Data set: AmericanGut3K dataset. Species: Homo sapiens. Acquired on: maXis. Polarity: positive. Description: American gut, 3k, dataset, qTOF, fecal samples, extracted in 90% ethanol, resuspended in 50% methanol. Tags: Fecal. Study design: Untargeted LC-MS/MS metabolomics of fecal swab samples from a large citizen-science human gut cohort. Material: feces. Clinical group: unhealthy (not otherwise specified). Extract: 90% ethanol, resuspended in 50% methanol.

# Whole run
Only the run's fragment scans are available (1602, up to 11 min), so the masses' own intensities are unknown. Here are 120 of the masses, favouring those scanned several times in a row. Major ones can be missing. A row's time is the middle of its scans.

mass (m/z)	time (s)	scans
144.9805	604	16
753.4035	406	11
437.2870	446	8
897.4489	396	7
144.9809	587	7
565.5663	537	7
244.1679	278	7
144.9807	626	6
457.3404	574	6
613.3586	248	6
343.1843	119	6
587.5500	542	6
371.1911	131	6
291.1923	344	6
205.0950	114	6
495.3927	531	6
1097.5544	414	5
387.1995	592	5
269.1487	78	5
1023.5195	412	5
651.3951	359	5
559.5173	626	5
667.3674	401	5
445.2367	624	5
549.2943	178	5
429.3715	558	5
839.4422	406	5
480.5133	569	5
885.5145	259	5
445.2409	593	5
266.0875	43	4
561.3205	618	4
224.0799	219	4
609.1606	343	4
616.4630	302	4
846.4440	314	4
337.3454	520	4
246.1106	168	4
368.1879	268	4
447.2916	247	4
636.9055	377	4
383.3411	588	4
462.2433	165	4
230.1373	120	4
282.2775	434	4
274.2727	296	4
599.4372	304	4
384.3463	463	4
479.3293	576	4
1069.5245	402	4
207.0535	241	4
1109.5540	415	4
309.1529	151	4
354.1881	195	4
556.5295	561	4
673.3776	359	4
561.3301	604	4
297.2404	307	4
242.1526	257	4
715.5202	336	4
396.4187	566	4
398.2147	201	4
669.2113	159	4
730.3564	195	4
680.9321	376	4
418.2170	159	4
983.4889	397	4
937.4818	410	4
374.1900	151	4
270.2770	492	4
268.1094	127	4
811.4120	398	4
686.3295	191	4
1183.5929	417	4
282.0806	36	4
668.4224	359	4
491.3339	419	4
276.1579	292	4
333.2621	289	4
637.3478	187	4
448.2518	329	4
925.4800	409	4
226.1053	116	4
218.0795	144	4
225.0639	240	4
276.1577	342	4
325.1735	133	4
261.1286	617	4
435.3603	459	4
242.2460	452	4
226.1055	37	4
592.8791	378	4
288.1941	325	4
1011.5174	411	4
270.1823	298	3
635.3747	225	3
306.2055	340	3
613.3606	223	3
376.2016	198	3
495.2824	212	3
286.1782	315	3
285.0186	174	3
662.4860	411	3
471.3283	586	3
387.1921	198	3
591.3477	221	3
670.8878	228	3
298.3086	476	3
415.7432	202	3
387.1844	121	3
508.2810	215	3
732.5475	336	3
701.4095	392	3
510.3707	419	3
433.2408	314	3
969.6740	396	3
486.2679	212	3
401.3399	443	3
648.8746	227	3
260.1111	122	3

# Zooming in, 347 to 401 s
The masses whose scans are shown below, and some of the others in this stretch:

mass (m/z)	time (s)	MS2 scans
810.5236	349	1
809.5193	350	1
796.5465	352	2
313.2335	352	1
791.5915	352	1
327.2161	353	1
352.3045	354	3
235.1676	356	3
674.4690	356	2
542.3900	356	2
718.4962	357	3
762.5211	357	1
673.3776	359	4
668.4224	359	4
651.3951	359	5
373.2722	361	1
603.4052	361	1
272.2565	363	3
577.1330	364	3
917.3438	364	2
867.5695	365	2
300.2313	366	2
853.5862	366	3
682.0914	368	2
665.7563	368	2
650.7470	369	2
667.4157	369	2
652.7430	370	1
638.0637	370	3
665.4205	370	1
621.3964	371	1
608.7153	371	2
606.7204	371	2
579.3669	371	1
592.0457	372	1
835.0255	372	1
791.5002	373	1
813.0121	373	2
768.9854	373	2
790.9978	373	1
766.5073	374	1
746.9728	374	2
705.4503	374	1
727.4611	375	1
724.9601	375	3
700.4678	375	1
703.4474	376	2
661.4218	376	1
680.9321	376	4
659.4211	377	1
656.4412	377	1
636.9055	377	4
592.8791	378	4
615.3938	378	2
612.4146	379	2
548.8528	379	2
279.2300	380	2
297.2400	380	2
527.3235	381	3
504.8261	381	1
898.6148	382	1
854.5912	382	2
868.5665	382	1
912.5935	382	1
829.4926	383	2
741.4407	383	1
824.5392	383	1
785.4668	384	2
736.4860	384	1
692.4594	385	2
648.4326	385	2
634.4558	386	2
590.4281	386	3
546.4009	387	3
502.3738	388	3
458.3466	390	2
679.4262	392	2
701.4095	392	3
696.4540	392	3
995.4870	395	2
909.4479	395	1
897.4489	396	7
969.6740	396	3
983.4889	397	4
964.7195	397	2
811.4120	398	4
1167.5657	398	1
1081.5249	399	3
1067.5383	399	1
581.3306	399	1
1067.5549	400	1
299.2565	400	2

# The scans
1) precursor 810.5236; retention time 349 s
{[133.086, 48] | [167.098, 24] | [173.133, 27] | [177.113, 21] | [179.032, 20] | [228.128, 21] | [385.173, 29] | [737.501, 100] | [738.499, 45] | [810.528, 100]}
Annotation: Small ions: 173.133 C13H17+, 133.086 C6H13O3+. No confident formula. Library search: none.

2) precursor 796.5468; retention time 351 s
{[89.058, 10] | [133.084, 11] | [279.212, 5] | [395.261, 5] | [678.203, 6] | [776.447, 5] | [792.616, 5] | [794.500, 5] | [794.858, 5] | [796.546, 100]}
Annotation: Best ion formula, uncertain: C42H80NNaO9P+. Another ion of the same compound would help confirm this.

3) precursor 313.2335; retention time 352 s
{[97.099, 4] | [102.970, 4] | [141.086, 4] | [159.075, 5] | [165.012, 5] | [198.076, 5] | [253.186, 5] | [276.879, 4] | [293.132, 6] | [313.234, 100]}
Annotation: Best ion formula, uncertain: C16H34NaO4+. Another ion of the same compound would help confirm this.

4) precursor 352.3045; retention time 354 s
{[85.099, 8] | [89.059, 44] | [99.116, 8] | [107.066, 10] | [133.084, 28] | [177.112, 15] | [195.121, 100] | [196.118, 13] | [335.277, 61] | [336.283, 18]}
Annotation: Best ion formula, uncertain: C18H42NO5+. A better scan would help confirm this.

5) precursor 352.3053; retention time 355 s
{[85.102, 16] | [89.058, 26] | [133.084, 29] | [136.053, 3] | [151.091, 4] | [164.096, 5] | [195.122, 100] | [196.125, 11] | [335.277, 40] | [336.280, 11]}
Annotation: Best ion formula, uncertain: C18H42NO5+. A better scan would help confirm this. (p = 0.71).
Fragment ions: 195.122 = C8H19O5+; 335.277 = C18H39O5+ (NH3 lost)
Candidates for C18H38O5 [M+NH4]+, with the chance of each: 2-[2-[2-(2-decoxyethoxy)ethoxy]ethoxy]ethanol, CCCCCCCCCCOCCOCCOCCOCCO (0.27); other (0.73)

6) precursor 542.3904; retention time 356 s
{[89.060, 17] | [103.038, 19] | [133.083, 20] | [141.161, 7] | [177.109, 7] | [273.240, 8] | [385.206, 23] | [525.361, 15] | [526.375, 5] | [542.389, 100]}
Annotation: Best ion formula, uncertain: C26H56NO10+. A better scan would help confirm this.

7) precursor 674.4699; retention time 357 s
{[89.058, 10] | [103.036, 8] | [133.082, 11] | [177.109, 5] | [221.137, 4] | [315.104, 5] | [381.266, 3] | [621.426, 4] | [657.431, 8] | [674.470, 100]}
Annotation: Best ion formula, uncertain: C32H68NO13+. A better scan would help confirm this.

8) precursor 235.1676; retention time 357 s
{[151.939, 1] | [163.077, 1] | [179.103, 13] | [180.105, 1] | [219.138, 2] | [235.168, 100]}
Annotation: Best ion formula, uncertain: C13H24NaO2+. (p = 0.60).
Fragment ions: 179.103 = C9H16NaO2+ (C4H8 lost); 235.168 = precursor

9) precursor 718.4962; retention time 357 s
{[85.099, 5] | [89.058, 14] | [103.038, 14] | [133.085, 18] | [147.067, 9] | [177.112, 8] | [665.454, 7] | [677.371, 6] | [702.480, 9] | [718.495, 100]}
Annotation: Best ion formula, uncertain: C34H72NO14+. A better scan would help confirm this.

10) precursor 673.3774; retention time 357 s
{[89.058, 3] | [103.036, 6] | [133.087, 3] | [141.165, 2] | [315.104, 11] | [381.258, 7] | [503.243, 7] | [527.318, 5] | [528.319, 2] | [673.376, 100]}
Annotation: Ion C32H58NaO13+, likely [M+Na]+ of C32H58O13; structure open. (p = 0.75).
Fragment ions: 315.104 = C12H20NaO8+; 381.258 = C20H38NaO5+; 503.243 = C22H40NaO11+; 527.318 = C26H48NaO9+; 673.376 = precursor
Candidates for C32H58O13 [M+Na]+, with the chance of each: Rha-Rha-C10-C10, CCCCCCCC(CC(=O)O)OC(=O)CC(CCCCCCC)OC1OC(C)C(O)C(O)C1OC1OC(C)C(O)C(O)C1O (0.36); CCCCCCCC(CC(=O)O)OC(=O)CC(CCCCCCC)OC1OC(C)C(O)C(OC2OC(C)C(O)C(O)C2O)C1O (0.11); CCCCCC(C)C(CC(=O)O)OC(=O)CC(OC1OC(C)C(O)C(O)C1OC1OC(C)C(O)C(O)C1O)C(C)CCCCC (0.09); CCCCCCCC(CC(=O)O)OC(=O)CC(CCCCCCC)OC1(OC2OC(C)C(O)C(O)C2O)COC(C)C(O)C1O (0.09); other (0.35)

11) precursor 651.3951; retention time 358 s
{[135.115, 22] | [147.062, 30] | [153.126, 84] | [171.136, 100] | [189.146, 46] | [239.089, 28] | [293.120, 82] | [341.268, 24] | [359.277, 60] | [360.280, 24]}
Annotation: Comes out with scan 10, and together they fit one molecule, C32H58O13, as [M+Na]+ there and [M+H]+ here. The ion is then C32H59O13+.

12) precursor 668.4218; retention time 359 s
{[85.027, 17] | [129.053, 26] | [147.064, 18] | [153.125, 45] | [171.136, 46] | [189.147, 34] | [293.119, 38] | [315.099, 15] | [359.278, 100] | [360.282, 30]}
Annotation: Comes out with scan 10, and the two masses fit one molecule, C32H58O13, as [M+Na]+ there and [M+NH4]+ here. The ion is then C32H62NO13+.
Fragment ions: 129.053 = C6H9O3+; 189.147 = C10H21O3+; 293.119 = C22H15N+•; 359.278 = C20H39O5+

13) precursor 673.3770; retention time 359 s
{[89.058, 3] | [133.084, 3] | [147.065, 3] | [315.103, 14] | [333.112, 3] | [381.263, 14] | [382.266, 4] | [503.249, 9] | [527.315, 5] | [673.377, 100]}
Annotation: Tentatively Rha-Rha-C10-C10, CCCCCCCC(CC(=O)O)OC(=O)CC(CCCCCCC)OC1OC(C)C(O)C(O)C1OC1OC(C)C(O)C(O)C1O or a related isomer (C32H58O13, [M+Na]+). (p = 0.62). Likely class: Fatty Acyls.
Fragment ions: 147.065 = C6H11O4+; 315.103 = C12H20NaO8+; 333.112 = C21H17O4+; 381.263 = C22H37O5+; 503.249 = C24H39O11+; 527.315 = C26H48NaO9+; 673.377 = precursor

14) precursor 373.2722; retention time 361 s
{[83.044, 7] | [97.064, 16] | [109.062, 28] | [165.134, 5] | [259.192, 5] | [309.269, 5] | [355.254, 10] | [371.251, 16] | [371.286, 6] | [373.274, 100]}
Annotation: Best ion formula, uncertain: C24H37O3+.

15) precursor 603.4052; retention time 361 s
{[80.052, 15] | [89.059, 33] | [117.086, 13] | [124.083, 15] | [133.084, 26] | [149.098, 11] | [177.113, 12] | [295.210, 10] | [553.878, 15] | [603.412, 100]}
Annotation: Small ions: 89.059 C4H9O2+. No confident formula. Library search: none.

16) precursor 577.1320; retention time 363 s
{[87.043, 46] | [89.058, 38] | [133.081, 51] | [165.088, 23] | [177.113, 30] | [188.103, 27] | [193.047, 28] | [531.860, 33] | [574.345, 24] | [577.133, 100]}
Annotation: Best ion formula, uncertain: C28H26NaO12+. Much of the strong signal is not assigned to this ion.

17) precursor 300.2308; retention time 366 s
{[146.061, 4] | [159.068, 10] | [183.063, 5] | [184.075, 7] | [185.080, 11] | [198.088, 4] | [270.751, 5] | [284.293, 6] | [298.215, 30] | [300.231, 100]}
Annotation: Composition C20H30NO+; not identified further. A better scan would help confirm this.

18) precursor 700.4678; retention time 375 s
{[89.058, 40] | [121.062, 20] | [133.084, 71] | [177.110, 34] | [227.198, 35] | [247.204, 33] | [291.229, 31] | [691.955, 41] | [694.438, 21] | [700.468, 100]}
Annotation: No confident formula. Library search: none.

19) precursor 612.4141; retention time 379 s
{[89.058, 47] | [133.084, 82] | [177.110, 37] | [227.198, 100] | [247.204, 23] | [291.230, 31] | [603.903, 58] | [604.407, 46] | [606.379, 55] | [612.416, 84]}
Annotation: No confident formula. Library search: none.

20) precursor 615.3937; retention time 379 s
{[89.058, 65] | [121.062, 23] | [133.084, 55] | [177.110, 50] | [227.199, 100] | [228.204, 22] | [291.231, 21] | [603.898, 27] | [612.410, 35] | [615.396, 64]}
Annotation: Best ion formula, uncertain: C29H59O13+. A better scan would help confirm this.

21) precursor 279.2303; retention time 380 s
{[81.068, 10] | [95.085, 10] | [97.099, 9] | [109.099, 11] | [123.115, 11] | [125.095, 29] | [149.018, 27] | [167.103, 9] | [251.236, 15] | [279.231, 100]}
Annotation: Composition C18H31O2+; not identified further. A better scan would help confirm this.

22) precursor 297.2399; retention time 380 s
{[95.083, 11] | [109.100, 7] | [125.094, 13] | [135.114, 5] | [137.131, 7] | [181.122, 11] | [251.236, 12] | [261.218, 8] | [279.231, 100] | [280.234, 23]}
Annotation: Best ion formula, uncertain: C16H34NaO3+. Another ion of the same compound would help confirm this.

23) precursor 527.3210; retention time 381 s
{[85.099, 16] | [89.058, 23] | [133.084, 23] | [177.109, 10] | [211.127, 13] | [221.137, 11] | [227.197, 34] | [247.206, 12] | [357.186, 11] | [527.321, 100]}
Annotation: Composition C26H48NaO9+; not identified further. A better scan would help confirm this.

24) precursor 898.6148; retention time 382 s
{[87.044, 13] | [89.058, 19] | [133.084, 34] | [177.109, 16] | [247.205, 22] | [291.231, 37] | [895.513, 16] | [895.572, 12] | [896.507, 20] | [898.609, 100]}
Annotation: Best ion formula, uncertain: C45H88NO16+. A better scan would help confirm this.

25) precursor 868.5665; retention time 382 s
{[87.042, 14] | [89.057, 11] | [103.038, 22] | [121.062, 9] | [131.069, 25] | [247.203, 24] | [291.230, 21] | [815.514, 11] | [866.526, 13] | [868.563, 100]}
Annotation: Small ions: 103.038 C4H7O3+. No confident formula. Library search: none.

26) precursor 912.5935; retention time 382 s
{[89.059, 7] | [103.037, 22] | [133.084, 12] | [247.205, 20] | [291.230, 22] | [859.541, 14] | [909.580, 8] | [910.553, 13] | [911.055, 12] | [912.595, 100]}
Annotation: Small ions: 89.059 C4H9O2+. No confident formula. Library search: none.

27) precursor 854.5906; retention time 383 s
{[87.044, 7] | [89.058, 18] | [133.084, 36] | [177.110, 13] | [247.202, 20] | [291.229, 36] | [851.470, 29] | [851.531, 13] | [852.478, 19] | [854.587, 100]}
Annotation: Small ions: 87.044 C4H7O2+. No confident formula. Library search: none.

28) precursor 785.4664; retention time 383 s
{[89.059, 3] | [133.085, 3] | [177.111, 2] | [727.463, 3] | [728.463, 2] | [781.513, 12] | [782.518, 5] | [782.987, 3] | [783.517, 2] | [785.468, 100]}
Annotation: Small ions: 89.059 C4H9O2+. No confident formula. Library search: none.

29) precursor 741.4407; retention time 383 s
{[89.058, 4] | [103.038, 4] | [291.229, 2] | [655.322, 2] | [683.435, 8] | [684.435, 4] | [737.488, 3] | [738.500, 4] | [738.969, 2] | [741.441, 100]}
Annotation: Small ions: 103.038 C4H7O3+. No confident formula. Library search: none.

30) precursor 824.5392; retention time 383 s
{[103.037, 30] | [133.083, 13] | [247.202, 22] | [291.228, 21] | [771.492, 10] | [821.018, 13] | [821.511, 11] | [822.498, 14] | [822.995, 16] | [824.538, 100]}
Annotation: No confident formula. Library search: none.

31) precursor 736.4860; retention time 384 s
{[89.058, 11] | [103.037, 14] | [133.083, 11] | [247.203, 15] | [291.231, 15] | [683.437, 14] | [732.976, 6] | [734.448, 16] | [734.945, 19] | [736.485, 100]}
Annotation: Best ion formula, uncertain: C37H70NO13+. A better scan would help confirm this.

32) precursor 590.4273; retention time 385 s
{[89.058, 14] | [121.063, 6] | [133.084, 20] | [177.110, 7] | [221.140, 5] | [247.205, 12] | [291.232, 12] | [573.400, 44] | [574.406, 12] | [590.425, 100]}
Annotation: Ion C31H60NO9+, likely [M+NH4]+ of C31H56O9; structure open. (p = 0.76).
Fragment ions: 247.205 = C17H27O+; 291.232 = C19H31O2+; 573.400 = C31H57O9+ (NH3 lost); 590.425 = precursor
Candidates for C31H56O9 [M+NH4]+, with the chance of each: CCCCCCC(C)(C)c1ccc(OCCOCCOCCOCCOCCOCCOCCOCCO)cc1 (0.19); CCCCCCCCCc1ccc(OCCOCCOCCOCCOCCOCCOCCOCCO)cc1 (0.18); other (0.63)

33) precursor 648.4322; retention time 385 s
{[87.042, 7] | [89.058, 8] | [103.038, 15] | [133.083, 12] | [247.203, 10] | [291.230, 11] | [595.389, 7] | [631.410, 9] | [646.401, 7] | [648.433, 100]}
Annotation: Composition C33H62NO11+; not identified further. A better scan would help confirm this.

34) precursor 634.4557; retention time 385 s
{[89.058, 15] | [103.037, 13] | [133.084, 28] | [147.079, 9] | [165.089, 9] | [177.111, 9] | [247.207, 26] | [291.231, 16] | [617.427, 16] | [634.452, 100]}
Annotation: Composition C33H64NO10+; not identified further. A better scan would help confirm this.

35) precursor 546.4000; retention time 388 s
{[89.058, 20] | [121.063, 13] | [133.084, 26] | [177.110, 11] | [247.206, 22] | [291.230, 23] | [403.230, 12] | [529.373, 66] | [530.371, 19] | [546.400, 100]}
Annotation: Best ion formula, uncertain: C29H56NO8+. (p = 0.89).
Fragment ions: 247.206 = C17H27O+; 291.230 = C19H31O2+; 403.230 = C20H35O8+; 529.373 = C29H53O8+ (NH3 lost); 530.371 = C28H52NO8+ (CH4 lost); 546.400 = precursor

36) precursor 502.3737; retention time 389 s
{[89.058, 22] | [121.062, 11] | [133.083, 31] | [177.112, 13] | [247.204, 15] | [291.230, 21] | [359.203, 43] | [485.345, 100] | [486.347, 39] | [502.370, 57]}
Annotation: Best ion formula, uncertain: C27H52NO7+. A better scan would help confirm this. (p = 0.82).
Fragment ions: 247.204 = C17H27O+; 359.203 = C18H31O7+; 485.345 = C27H49O7+ (NH3 lost); 502.370 = precursor
Candidates for C27H48O7 [M+NH4]+, with the chance of each: CCCCCCCCCc1ccc(OCCOCCOCCOCCOCCOCCO)cc1 (0.27); CCCCCCCCCc1ccccc1OCCOCCOCCOCCOCCOCCO (0.21); other (0.52)

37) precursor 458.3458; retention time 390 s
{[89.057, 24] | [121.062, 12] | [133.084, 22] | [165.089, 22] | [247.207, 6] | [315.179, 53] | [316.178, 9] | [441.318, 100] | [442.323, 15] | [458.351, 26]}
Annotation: Ion C25H48NO6+, likely [M+NH4]+ of C25H44O6; structure open. A better scan would help confirm this. (p = 0.86).
Fragment ions: 315.179 = C16H27O6+; 441.318 = C25H45O6+ (NH3 lost); 458.351 = precursor
Candidates for C25H44O6 [M+NH4]+, with the chance of each: CCCCCCC(C)(C)c1ccc(OCCOCCOCCOCCOCCO)cc1 (0.34); CCCCCCCCCc1ccc(OCCOCCOCCOCCOCCO)cc1 (0.04); CCCCCC(C)(CC)c1ccc(OCCOCCOCCOCCOCCO)cc1 (0.03); other (0.59)

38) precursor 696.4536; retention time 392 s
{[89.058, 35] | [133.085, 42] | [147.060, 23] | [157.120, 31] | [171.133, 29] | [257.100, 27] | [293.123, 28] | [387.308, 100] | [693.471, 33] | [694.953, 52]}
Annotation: Composition C34H66NO13+; not identified further. A better scan would help confirm this.

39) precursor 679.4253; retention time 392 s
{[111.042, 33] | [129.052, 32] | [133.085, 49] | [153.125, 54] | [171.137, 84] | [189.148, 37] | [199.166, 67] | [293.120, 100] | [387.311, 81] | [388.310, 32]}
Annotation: Best ion formula, uncertain: C34H63O13+. A better scan would help confirm this.

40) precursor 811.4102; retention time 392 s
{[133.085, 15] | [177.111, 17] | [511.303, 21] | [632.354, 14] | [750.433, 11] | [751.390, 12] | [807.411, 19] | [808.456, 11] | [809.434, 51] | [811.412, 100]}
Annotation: Best ion formula, uncertain: C39H64NaO16+. A better scan would help confirm this.

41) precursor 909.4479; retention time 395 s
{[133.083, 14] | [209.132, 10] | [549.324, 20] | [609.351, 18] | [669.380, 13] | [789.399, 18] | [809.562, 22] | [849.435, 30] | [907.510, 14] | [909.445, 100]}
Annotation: Best ion formula, uncertain: C44H70NaO18+. A better scan would help confirm this.

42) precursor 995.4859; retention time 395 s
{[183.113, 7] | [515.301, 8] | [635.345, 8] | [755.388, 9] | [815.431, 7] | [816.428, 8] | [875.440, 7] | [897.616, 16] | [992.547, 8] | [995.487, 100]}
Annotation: Best ion formula, uncertain: C48H76NaO20+. A better scan would help confirm this. (p = 0.78).
Fragment ions: 515.301 = C30H43O7+; 995.487 = precursor

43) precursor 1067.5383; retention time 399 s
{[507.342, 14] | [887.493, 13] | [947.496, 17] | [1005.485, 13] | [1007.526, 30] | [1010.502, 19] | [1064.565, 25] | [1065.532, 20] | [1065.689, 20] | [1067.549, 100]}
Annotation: Best ion formula, uncertain: C52H84NaO21+. (p = 0.58).
Fragment ions: 507.342 = C31H48NaO4+; 1067.549 = precursor

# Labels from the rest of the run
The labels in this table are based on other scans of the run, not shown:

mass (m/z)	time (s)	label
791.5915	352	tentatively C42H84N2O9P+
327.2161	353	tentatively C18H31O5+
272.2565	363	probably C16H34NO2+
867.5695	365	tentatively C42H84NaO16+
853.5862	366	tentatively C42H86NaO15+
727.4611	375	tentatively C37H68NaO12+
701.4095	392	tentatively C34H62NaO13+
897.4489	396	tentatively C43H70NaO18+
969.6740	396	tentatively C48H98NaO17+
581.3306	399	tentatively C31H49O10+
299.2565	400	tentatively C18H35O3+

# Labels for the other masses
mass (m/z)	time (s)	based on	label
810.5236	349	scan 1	unassigned
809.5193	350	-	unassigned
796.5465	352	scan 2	tentatively C42H80NNaO9P+
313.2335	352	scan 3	tentatively C16H34NaO4+
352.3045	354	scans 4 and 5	tentatively C18H42NO5+
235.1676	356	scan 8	tentatively C13H24NaO2+
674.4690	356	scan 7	tentatively C32H68NO13+
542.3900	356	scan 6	tentatively C26H56NO10+
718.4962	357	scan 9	tentatively C34H72NO14+
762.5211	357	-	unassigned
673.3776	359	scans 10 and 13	tentatively Rha-Rha-C10-C10 or an isomer, C32H58O13 [M+Na]+
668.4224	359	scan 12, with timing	probably [M+NH4]+ of the molecule that gives 673.3776 (tentatively Rha-Rha-C10-C10 or an isomer)
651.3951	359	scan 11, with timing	probably [M+H]+ of the molecule that gives 673.3776 (tentatively Rha-Rha-C10-C10 or an isomer)
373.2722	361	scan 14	tentatively C24H37O3+
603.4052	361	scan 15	unassigned
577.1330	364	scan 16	tentatively C28H26NaO12+ (the spectrum may be mixed)
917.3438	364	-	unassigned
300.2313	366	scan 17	probably C20H30NO+
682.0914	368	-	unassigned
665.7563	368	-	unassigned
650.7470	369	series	likely a PEG-type polymer or detergent, one of a series with steps of C2H4O
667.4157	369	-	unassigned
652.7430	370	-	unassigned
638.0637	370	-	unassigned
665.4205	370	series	likely a PEG-type polymer or detergent, one of a series with steps of C2H4O
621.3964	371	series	likely a PEG-type polymer or detergent, one of a series with steps of C2H4O
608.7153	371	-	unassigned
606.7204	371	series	likely a PEG-type polymer or detergent, one of a series with steps of C2H4O
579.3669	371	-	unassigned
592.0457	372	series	likely a PEG-type polymer or detergent, one of a series with steps of C2H4O
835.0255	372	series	likely a PEG-type polymer or detergent, one of a series with steps of C2H4O
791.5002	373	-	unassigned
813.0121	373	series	likely a PEG-type polymer or detergent, one of a series with steps of C2H4O
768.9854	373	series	likely a PEG-type polymer or detergent, one of a series with steps of C2H4O
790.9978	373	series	likely a PEG-type polymer or detergent, one of a series with steps of C2H4O
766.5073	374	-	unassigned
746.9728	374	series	likely a PEG-type polymer or detergent, one of a series with steps of C2H4O
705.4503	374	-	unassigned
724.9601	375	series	likely a PEG-type polymer or detergent, one of a series with steps of C2H4O
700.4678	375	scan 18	unassigned
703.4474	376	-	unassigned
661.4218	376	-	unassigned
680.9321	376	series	likely a PEG-type polymer or detergent, one of a series with steps of C2H4O
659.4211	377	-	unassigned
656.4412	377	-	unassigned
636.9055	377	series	likely a PEG-type polymer or detergent, one of a series with steps of C2H4O
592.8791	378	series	likely a PEG-type polymer or detergent, one of a series with steps of C2H4O
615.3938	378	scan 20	tentatively C29H59O13+
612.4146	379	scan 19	unassigned
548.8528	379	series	likely a PEG-type polymer or detergent, one of a series with steps of C2H4O
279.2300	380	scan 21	probably C18H31O2+
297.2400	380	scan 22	tentatively C16H34NaO3+
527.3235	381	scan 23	probably C26H48NaO9+
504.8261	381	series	likely a PEG-type polymer or detergent, one of a series with steps of C2H4O
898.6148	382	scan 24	tentatively C45H88NO16+
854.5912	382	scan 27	unassigned
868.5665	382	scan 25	unassigned
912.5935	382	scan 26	unassigned
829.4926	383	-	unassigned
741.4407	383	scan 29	unassigned
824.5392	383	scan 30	unassigned
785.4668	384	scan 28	unassigned
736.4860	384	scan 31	tentatively C37H70NO13+
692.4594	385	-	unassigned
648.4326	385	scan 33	probably C33H62NO11+
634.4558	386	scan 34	probably C33H64NO10+, in a PEG-type series, so probably a contaminant
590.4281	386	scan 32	probably C31H56O9 [M+NH4]+, in a PEG-type series, so probably a contaminant
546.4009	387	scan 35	tentatively C29H56NO8+, in a PEG-type series, so probably a contaminant
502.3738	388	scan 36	tentatively C27H52NO7+, in a PEG-type series, so probably a contaminant
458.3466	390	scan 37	probably C25H44O6 [M+NH4]+, in a PEG-type series, so probably a contaminant
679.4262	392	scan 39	tentatively C34H63O13+
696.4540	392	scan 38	probably C34H66NO13+
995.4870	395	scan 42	tentatively C48H76NaO20+
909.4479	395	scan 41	tentatively C44H70NaO18+
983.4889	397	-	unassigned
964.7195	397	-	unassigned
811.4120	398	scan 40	tentatively C39H64NaO16+
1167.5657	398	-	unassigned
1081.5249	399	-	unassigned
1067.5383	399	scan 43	tentatively C52H84NaO21+
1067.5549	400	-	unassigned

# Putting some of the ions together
- At 359 s, 3 masses probably come from one molecule, tentatively Rha-Rha-C10-C10 or an isomer (C32H58O13): 673.3776 [M+Na]+, 651.3951 [M+H]+ and 668.4224 [M+NH4]+.